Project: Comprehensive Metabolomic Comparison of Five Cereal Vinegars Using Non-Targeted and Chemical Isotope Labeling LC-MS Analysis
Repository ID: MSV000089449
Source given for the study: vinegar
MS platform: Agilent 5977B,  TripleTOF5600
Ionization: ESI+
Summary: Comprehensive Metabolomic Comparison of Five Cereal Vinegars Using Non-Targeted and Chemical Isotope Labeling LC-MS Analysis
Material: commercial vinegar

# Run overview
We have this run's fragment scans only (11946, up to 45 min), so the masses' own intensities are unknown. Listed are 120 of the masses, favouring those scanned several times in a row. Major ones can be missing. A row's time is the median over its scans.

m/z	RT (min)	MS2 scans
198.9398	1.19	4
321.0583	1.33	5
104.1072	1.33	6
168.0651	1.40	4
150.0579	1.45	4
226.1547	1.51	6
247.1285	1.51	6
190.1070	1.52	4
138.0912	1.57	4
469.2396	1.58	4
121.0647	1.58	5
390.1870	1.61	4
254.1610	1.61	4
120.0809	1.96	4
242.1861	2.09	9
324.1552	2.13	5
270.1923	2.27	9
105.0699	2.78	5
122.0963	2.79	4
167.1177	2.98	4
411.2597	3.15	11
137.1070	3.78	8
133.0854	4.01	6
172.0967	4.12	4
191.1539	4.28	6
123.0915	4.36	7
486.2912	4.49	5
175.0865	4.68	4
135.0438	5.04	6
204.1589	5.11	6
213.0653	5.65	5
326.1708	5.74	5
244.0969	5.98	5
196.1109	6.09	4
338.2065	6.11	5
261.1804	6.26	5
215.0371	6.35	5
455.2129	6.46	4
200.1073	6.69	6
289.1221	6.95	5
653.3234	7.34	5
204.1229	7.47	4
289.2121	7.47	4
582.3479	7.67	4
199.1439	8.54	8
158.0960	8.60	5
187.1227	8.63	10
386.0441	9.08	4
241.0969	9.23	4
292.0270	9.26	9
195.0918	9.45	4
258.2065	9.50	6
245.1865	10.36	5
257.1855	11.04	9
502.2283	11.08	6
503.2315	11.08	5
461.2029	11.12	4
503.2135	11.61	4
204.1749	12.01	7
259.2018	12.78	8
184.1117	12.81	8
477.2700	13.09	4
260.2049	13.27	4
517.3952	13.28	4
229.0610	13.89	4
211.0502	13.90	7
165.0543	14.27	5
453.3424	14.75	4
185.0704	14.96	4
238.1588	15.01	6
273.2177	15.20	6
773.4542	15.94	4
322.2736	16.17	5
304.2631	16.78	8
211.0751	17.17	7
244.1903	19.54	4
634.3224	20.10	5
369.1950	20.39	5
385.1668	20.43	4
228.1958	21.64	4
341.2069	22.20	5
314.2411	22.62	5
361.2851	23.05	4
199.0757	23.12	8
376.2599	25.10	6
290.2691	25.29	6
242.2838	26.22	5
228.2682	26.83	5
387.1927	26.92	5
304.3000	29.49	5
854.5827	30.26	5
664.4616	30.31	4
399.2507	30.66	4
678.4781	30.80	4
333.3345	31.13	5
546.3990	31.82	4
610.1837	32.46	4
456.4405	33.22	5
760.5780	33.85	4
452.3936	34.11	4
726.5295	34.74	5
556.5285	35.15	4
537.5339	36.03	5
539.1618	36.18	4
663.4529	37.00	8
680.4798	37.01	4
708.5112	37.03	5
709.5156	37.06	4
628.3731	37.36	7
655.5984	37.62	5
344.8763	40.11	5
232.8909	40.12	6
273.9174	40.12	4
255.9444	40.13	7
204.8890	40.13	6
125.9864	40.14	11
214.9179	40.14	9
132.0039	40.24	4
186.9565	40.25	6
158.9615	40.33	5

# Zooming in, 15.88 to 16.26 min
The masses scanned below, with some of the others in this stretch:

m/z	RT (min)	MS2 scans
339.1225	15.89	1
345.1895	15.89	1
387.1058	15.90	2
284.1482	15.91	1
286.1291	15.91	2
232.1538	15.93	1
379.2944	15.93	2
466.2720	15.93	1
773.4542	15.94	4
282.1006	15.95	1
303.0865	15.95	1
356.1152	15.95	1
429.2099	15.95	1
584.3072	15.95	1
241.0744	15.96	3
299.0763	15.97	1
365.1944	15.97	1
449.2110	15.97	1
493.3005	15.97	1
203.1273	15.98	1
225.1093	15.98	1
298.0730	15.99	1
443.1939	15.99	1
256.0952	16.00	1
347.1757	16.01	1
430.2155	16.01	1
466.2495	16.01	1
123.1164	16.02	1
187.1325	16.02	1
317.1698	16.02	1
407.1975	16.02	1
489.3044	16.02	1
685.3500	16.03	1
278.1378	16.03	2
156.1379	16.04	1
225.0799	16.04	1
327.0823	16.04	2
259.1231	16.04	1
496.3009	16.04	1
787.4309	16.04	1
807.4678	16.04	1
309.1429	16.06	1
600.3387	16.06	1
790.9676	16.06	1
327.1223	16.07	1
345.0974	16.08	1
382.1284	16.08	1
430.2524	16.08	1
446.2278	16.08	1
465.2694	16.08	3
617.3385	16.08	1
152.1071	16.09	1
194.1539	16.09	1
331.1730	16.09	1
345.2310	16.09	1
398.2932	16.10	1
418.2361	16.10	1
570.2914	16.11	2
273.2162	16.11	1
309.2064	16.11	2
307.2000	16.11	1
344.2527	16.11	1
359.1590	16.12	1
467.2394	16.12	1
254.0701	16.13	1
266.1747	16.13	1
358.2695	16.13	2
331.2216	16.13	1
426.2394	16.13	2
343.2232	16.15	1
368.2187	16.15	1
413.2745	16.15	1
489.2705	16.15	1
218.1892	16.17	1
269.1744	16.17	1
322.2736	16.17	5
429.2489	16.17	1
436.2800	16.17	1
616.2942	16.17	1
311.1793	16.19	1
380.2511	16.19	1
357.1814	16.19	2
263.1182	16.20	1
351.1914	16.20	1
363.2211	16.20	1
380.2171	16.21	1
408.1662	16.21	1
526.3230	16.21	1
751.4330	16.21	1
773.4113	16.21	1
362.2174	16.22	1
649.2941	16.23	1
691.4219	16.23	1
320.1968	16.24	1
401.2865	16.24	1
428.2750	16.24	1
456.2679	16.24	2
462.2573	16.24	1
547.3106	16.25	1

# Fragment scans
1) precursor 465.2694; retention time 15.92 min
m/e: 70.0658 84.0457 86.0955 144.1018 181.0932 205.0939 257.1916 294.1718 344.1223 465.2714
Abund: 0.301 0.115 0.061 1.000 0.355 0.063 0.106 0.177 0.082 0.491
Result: Fragments with one fitting formula: 86.0955 C5H12N+, 84.0457 C4H6NO+, 70.0658 C4H8N+. Ranked ion formulas (unconfirmed): C23H37N4O6+ 0.09.

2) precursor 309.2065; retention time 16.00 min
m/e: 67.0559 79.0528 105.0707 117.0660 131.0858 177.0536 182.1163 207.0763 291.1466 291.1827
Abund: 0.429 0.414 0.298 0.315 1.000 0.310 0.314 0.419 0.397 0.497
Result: Fragments with one fitting formula: 131.0858 C10H11+, 117.0660 C4H9N2O2+, 105.0707 C8H9+.

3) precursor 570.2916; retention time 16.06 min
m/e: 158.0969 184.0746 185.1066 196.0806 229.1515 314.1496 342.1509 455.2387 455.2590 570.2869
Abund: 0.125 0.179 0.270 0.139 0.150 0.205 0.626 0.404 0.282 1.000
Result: Fragments with one fitting formula: 158.0969 C11H12N+.

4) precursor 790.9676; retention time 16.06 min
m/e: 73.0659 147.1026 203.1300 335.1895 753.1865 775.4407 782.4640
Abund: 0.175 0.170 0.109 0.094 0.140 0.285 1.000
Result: Fragments with one fitting formula: 147.1026 C7H15O3+, 73.0659 C4H9O+.

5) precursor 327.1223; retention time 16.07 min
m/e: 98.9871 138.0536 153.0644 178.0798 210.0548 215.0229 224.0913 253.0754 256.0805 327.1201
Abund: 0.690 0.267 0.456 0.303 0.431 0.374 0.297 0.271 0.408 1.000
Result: Unassigned.

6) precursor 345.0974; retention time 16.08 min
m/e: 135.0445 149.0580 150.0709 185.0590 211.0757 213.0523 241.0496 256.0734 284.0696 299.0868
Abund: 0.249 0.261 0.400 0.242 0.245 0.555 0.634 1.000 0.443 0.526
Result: Unassigned.

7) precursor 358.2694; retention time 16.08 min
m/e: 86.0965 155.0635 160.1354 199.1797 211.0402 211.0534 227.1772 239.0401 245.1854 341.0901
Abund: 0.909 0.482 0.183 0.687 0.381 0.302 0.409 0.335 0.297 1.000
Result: Likely formula C18H35N3O4 ([M+H]+, ion C18H36N3O4+). Much of the strong signal is not assigned to this ion.

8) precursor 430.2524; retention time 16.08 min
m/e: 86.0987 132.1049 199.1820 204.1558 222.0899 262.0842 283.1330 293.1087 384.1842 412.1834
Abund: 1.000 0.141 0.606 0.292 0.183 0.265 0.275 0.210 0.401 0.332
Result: Unassigned.

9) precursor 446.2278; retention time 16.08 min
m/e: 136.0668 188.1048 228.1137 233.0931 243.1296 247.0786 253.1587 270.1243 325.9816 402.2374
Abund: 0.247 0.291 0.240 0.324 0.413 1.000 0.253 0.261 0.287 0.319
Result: Losses from the precursor: CO2 to 402.2374.

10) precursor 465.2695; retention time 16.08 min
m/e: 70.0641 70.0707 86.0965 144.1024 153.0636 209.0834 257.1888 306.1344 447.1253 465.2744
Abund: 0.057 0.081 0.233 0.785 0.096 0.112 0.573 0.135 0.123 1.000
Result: Fragments with one fitting formula: 86.0965 C5H12N+, 70.0641 C4H8N+.

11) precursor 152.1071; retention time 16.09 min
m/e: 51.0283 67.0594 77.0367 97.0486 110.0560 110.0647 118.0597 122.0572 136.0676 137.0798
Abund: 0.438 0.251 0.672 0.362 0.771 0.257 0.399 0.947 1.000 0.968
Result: Ion formula probably C9H14NO+. Much of the strong signal is not assigned to this ion.

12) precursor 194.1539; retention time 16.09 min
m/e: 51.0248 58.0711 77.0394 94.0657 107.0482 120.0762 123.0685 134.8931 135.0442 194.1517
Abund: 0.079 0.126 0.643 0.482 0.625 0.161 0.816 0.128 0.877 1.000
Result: Fragments with one fitting formula: 94.0657 C6H8N+, 77.0394 C6H5+.

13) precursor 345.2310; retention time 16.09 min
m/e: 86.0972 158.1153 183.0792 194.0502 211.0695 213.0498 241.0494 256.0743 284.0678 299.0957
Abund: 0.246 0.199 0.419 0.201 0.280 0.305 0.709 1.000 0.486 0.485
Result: Fragments with one fitting formula: 86.0972 C5H12N+.

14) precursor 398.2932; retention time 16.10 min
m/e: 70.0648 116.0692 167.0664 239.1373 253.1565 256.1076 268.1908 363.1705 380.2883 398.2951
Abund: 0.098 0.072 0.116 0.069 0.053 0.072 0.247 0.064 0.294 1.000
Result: Fragments with one fitting formula: 70.0648 C4H8N+.

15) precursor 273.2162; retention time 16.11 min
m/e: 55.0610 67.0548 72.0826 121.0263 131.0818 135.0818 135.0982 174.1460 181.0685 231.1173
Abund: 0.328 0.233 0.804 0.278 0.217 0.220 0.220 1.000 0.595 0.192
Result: Ion formula probably C14H29N2O3+. This scan alone may not settle the call. Much of the strong signal is not assigned to this ion.

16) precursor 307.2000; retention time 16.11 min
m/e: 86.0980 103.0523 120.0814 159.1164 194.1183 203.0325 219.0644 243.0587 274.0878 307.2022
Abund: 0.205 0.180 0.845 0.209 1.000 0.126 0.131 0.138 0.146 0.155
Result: Likely formula C17H26N2O3 ([M+H]+, ion C17H27N2O3+). (p = 0.94). Likely class: Carboxylic acids and derivatives.
Peak assignments:
- 307.2022 = C17H27N2O3+ precursor
- 194.1183 = C11H16NO2+
- 159.1164 = C12H15+
- 120.0814 = C8H10N+
Structure candidates for C17H26N2O3 [M+H]+, most likely first:
- 7% CCOC(=O)C(Cc1ccccc1)NC(=O)C(N)CC(C)C
- 6% CCOC(=O)C(Cc1ccccc1)NC(=O)C(N)C(C)CC (in silico)
- 87% other

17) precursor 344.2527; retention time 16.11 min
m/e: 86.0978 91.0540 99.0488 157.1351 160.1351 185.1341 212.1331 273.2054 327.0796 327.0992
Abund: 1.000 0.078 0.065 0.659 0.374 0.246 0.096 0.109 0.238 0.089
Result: Likely formula C20H35NO2 ([M+Na]+, ion C20H35NNaO2+). This ion alone may not settle the call. (p = 0.85).
Peak assignments:
- 185.1341 = C14H17+
- 91.0540 = C7H7+
- 86.0978 = C5H12N+

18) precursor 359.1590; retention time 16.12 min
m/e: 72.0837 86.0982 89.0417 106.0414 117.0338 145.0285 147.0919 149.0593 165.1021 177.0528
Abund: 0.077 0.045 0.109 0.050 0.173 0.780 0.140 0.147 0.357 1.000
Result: Likely formula C19H22N2O5 ([M+H]+, ion C19H23N2O5+). (p = 0.82). Likely class: Cinnamic acids and derivatives.
Peak assignments:
- 165.1021 = C9H13N2O+
- 149.0593 = C9H9O2+
- 147.0919 = C9H11N2+
- 145.0285 = C9H5O2+
- 117.0338 = C8H5O+

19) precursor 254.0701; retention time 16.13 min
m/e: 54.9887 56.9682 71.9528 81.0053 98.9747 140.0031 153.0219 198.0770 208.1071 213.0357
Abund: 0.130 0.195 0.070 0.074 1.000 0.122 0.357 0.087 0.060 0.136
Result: Ranked ion formulas (unconfirmed): C8H16NO6S+ 0.10.

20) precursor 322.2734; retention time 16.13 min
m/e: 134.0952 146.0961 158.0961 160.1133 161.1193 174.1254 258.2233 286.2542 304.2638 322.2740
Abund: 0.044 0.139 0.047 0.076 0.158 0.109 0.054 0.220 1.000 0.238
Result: Likely formula C20H35NO2 ([M+H]+, ion C20H36NO2+). (p = 0.98).
Peak assignments:
- 322.2740 = C20H36NO2+ precursor
- 304.2638 = C20H34NO+
- 286.2542 = C20H32N+
- 258.2233 = C18H28N+
- 161.1193 = C11H15N+•
- 160.1133 = C11H14N+
- 158.0961 = C11H12N+
- 146.0961 = C10H12N+

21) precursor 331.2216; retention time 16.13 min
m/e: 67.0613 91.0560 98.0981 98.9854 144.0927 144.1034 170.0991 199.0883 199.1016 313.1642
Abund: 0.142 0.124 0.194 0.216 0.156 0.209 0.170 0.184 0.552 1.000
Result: No confident match or formula.

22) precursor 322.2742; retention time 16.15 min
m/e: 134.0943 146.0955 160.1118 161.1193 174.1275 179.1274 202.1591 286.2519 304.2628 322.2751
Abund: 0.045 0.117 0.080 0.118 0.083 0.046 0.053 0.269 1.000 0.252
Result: Likely formula C20H35NO2 ([M+H]+, ion C20H36NO2+). (p = 0.99).
Peak assignments:
- 322.2751 = C20H36NO2+ precursor
- 304.2628 = C20H34NO+
- 286.2519 = C20H32N+
- 174.1275 = C12H16N+
- 161.1193 = C11H15N+•
- 160.1118 = C11H14N+

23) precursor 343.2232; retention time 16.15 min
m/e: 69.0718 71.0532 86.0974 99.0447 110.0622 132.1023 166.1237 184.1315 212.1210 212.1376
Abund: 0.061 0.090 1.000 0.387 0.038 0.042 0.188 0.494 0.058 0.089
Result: Likely formula C17H30N2O5 ([M+H]+, ion C17H31N2O5+). (p = 0.91). Likely class: Carboxylic acids and derivatives.
Peak assignments:
- 166.1237 = C10H16NO+
- 132.1023 = C6H14NO2+
- 99.0447 = C5H7O2+
- 86.0974 = C5H12N+

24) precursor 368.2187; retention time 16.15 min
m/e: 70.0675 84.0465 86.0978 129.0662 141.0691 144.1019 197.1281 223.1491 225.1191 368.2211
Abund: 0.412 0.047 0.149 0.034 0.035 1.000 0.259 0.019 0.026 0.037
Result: Likely formula C18H29N3O5 ([M+H]+, ion C18H30N3O5+). (p = 0.91). Likely class: Carboxylic acids and derivatives.
Peak assignments:
- 368.2211 = C18H30N3O5+ precursor
- 197.1281 = C10H17N2O2+
- 144.1019 = C7H14NO2+
- 86.0978 = C5H12N+
Structure candidates for C18H29N3O5 [M+H]+, most likely first:
- 10% CCOC(=O)C1CCCN1C(=O)C(NC(=O)C1CCC(=O)N1)C(C)CC (in silico)
- 90% other

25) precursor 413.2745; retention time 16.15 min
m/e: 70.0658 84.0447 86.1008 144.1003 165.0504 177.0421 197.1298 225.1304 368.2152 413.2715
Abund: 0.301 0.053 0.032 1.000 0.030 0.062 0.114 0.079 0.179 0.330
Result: Fragments with one fitting formula: 84.0447 C4H6NO+, 70.0658 C4H8N+.

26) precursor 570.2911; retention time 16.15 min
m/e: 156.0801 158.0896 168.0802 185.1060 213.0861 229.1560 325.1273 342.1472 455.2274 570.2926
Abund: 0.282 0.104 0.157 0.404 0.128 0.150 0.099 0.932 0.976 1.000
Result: Likely formula C29H39N5O7 ([M+H]+, ion C29H40N5O7+). (p = 0.94).
Peak assignments:
- 570.2926 = C29H40N5O7+ precursor
- 455.2274 = C24H31N4O5+
- 229.1560 = C11H21N2O3+
- 168.0802 = C12H10N+
- 156.0801 = C11H10N+

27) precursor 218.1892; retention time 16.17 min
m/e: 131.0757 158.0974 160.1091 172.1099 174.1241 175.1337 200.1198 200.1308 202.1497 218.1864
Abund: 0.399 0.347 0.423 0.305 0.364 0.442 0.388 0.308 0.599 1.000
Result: Unknown.

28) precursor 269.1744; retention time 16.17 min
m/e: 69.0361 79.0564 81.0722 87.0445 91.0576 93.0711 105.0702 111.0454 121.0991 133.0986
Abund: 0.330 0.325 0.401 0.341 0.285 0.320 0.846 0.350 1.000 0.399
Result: Likely formula C15H24O4 ([M+H]+, ion C15H25O4+). Much of the strong signal is not assigned to this ion.

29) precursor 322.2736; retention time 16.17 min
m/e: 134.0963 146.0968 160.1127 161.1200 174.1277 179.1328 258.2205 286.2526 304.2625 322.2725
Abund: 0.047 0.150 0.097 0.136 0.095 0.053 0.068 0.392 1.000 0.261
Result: Likely formula C20H35NO2 ([M+H]+, ion C20H36NO2+). (p = 0.98).
Peak assignments:
- 322.2725 = C20H36NO2+ precursor
- 304.2625 = C20H34NO+
- 286.2526 = C20H32N+
- 258.2205 = C18H28N+
- 174.1277 = C12H16N+
- 161.1200 = C11H15N+•
- 160.1127 = C11H14N+
- 146.0968 = C10H12N+
- 134.0963 = C9H12N+

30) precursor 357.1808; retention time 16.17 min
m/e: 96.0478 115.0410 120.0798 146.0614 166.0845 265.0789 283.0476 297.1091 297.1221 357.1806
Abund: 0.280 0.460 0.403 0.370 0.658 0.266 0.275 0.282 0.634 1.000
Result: Unknown.

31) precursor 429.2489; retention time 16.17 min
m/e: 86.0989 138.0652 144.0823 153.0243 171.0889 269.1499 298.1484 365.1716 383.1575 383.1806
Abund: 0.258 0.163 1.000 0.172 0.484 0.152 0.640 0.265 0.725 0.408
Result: Fragments with one fitting formula: 144.0823 C10H10N+.

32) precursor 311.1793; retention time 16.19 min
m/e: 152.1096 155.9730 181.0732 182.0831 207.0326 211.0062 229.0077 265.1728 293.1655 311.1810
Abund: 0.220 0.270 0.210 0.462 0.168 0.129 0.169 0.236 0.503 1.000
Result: Not annotated.

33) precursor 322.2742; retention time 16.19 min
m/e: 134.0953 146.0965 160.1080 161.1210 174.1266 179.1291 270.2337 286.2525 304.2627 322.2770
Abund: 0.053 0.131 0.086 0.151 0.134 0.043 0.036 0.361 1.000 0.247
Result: Likely formula C20H35NO2 ([M+H]+, ion C20H36NO2+). (p = 0.99).
Peak assignments:
- 322.2770 = C20H36NO2+ precursor
- 304.2627 = C20H34NO+
- 286.2525 = C20H32N+
- 161.1210 = C11H15N+•
- 146.0965 = C10H12N+

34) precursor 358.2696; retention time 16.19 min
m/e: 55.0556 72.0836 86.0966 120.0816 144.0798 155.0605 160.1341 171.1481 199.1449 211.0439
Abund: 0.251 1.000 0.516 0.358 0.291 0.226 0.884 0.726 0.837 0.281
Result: Likely formula C18H35N3O4 ([M+H]+, ion C18H36N3O4+). (p = 0.85). Likely class: Polypeptides. This scan alone may not settle the call.
Peak assignments:
- 199.1449 = C10H19N2O2+
- 160.1341 = C8H18NO2+
- 155.0605 = C10H7N2+
- 120.0816 = C8H10N+
- 86.0966 = C5H12N+
Structure candidates for C18H35N3O4 [M+H]+, most likely first:
- 8% CCOC(=O)C(CC(C)C)NC(=O)C(NC(=O)C(N)C(C)C)C(C)C (in silico)
- 4% CCOC(=O)C(NC(=O)C(NC(=O)C(N)C(C)C)C(C)C)C(C)CC (in silico)
- 88% other

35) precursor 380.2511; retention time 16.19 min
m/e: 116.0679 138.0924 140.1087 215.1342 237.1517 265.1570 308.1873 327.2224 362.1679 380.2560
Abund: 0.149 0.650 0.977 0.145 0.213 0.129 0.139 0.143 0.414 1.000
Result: Ion formula C18H35N3NaO4+; adduct and structure open. This ion alone may not settle the call.

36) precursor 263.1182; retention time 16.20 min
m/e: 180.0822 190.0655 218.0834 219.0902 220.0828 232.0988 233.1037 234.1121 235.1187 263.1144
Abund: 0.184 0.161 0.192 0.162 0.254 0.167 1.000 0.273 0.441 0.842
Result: Not annotated.

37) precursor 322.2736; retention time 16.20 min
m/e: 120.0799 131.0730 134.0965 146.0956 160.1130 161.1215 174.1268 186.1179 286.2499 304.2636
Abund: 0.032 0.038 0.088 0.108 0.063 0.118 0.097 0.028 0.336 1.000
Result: Losses from the precursor: H2O to 304.2636. Fragments with one fitting formula: 134.0965 C9H12N+.

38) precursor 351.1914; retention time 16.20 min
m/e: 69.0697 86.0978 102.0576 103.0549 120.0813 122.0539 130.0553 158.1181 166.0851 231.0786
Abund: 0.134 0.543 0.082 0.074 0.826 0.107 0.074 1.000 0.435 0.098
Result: Likely formula C18H26N2O5 ([M+H]+, ion C18H27N2O5+). (p = 0.97).
Peak assignments:
- 158.1181 = C8H16NO2+
- 120.0813 = C8H10N+
- 103.0549 = C8H7+
- 86.0978 = C5H12N+
- 69.0697 = C5H9+
Structure candidates for C18H26N2O5 [M+H]+, most likely first:
- 15% CCC(C)C(NC(=O)C(C)O)C(=O)NC(Cc1ccccc1)C(=O)O (in silico)
- 3% CC(C)CC(NC(=O)C(C)O)C(=O)NC(Cc1ccccc1)C(=O)O (in silico)
- 82% other

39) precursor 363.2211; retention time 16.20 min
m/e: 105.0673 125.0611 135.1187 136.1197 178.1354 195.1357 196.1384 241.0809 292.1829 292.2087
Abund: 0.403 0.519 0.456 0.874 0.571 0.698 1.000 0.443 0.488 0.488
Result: Fragments with one fitting formula: 125.0611 C7H9O2+.

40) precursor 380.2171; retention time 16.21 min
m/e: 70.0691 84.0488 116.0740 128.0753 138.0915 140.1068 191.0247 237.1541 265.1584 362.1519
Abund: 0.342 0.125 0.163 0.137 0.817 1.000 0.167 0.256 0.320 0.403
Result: Unassigned.

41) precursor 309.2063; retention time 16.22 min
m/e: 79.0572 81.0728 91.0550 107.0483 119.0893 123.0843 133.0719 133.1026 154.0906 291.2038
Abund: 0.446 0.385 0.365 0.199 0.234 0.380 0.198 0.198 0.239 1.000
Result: Ion formula probably C18H29O4+. Much of the strong signal is not assigned to this ion.

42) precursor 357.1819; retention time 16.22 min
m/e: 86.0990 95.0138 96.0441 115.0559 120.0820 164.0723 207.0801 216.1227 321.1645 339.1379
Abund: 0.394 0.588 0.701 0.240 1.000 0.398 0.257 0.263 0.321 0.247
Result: Fragments with one fitting formula: 120.0820 C8H10N+, 95.0138 C5H3O2+.

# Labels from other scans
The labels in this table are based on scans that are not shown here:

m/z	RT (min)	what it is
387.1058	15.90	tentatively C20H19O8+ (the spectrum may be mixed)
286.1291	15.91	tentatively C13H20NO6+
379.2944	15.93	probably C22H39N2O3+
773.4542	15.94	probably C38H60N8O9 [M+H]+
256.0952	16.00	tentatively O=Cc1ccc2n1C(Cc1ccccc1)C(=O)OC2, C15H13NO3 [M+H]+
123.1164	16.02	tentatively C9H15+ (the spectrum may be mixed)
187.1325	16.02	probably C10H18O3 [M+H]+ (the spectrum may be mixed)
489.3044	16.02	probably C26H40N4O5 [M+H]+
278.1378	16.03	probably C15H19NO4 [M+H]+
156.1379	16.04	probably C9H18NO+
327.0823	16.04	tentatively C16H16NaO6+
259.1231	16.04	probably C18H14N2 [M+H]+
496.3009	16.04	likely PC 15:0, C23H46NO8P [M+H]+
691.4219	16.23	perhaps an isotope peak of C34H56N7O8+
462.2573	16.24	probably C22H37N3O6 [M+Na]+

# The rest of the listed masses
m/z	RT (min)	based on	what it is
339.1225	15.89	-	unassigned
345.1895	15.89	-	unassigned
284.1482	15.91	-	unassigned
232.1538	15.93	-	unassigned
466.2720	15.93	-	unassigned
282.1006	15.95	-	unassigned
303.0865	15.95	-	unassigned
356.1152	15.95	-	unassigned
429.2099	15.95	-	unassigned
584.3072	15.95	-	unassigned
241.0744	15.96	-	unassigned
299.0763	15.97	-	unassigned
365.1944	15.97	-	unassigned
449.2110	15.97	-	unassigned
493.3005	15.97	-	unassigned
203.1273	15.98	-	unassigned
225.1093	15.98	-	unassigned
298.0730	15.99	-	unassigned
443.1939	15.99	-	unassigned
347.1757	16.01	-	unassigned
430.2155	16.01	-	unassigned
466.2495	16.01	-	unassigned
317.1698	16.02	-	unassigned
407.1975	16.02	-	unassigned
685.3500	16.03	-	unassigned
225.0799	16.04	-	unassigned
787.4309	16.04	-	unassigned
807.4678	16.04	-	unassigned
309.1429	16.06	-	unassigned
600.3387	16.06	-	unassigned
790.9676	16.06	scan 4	unassigned
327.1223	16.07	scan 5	unassigned
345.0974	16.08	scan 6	unassigned
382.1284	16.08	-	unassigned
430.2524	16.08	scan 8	unassigned
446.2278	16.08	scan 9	unassigned
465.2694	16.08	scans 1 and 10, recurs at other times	unassigned (perhaps background, or a peak's tail)
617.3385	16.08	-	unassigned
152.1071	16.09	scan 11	tentatively C9H14NO+ (the spectrum may be mixed)
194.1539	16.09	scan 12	unassigned
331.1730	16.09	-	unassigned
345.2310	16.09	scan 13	unassigned
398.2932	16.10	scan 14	unassigned
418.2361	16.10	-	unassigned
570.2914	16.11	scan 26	probably C29H39N5O7 [M+H]+
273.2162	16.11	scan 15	tentatively C14H29N2O3+ (the spectrum may be mixed)
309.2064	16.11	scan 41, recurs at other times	tentatively C18H29O4+ (the spectrum may be mixed) (perhaps background, or a peak's tail)
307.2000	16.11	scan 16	probably C17H26N2O3 [M+H]+
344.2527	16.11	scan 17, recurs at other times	probably C20H35NO2 [M+Na]+ (perhaps background, or a peak's tail)
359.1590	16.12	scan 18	probably C19H22N2O5 [M+H]+
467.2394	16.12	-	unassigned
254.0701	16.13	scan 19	unassigned
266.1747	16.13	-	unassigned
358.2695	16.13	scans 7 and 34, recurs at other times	probably C18H35N3O4 [M+H]+ (the spectrum may be mixed) (perhaps background, or a peak's tail)
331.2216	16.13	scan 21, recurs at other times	unassigned (perhaps background, or a peak's tail)
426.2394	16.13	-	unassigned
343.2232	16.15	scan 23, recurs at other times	probably C17H30N2O5 [M+H]+ (perhaps background, or a peak's tail)
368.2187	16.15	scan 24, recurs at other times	probably C18H29N3O5 [M+H]+ (perhaps background, or a peak's tail)
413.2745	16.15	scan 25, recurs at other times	unassigned (perhaps background, or a peak's tail)
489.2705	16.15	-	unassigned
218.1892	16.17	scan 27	unassigned
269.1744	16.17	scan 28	probably C15H24O4 [M+H]+ (the spectrum may be mixed)
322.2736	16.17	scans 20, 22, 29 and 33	probably C20H35NO2 [M+H]+
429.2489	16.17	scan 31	unassigned
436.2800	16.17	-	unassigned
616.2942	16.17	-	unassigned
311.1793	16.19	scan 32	unassigned
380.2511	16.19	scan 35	probably C18H35N3NaO4+
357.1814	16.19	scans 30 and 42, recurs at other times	unassigned (perhaps background, or a peak's tail)
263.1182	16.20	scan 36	unassigned
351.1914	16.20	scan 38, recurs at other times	probably C18H26N2O5 [M+H]+ (perhaps background, or a peak's tail)
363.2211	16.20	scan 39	unassigned
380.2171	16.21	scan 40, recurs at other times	unassigned (perhaps background, or a peak's tail)
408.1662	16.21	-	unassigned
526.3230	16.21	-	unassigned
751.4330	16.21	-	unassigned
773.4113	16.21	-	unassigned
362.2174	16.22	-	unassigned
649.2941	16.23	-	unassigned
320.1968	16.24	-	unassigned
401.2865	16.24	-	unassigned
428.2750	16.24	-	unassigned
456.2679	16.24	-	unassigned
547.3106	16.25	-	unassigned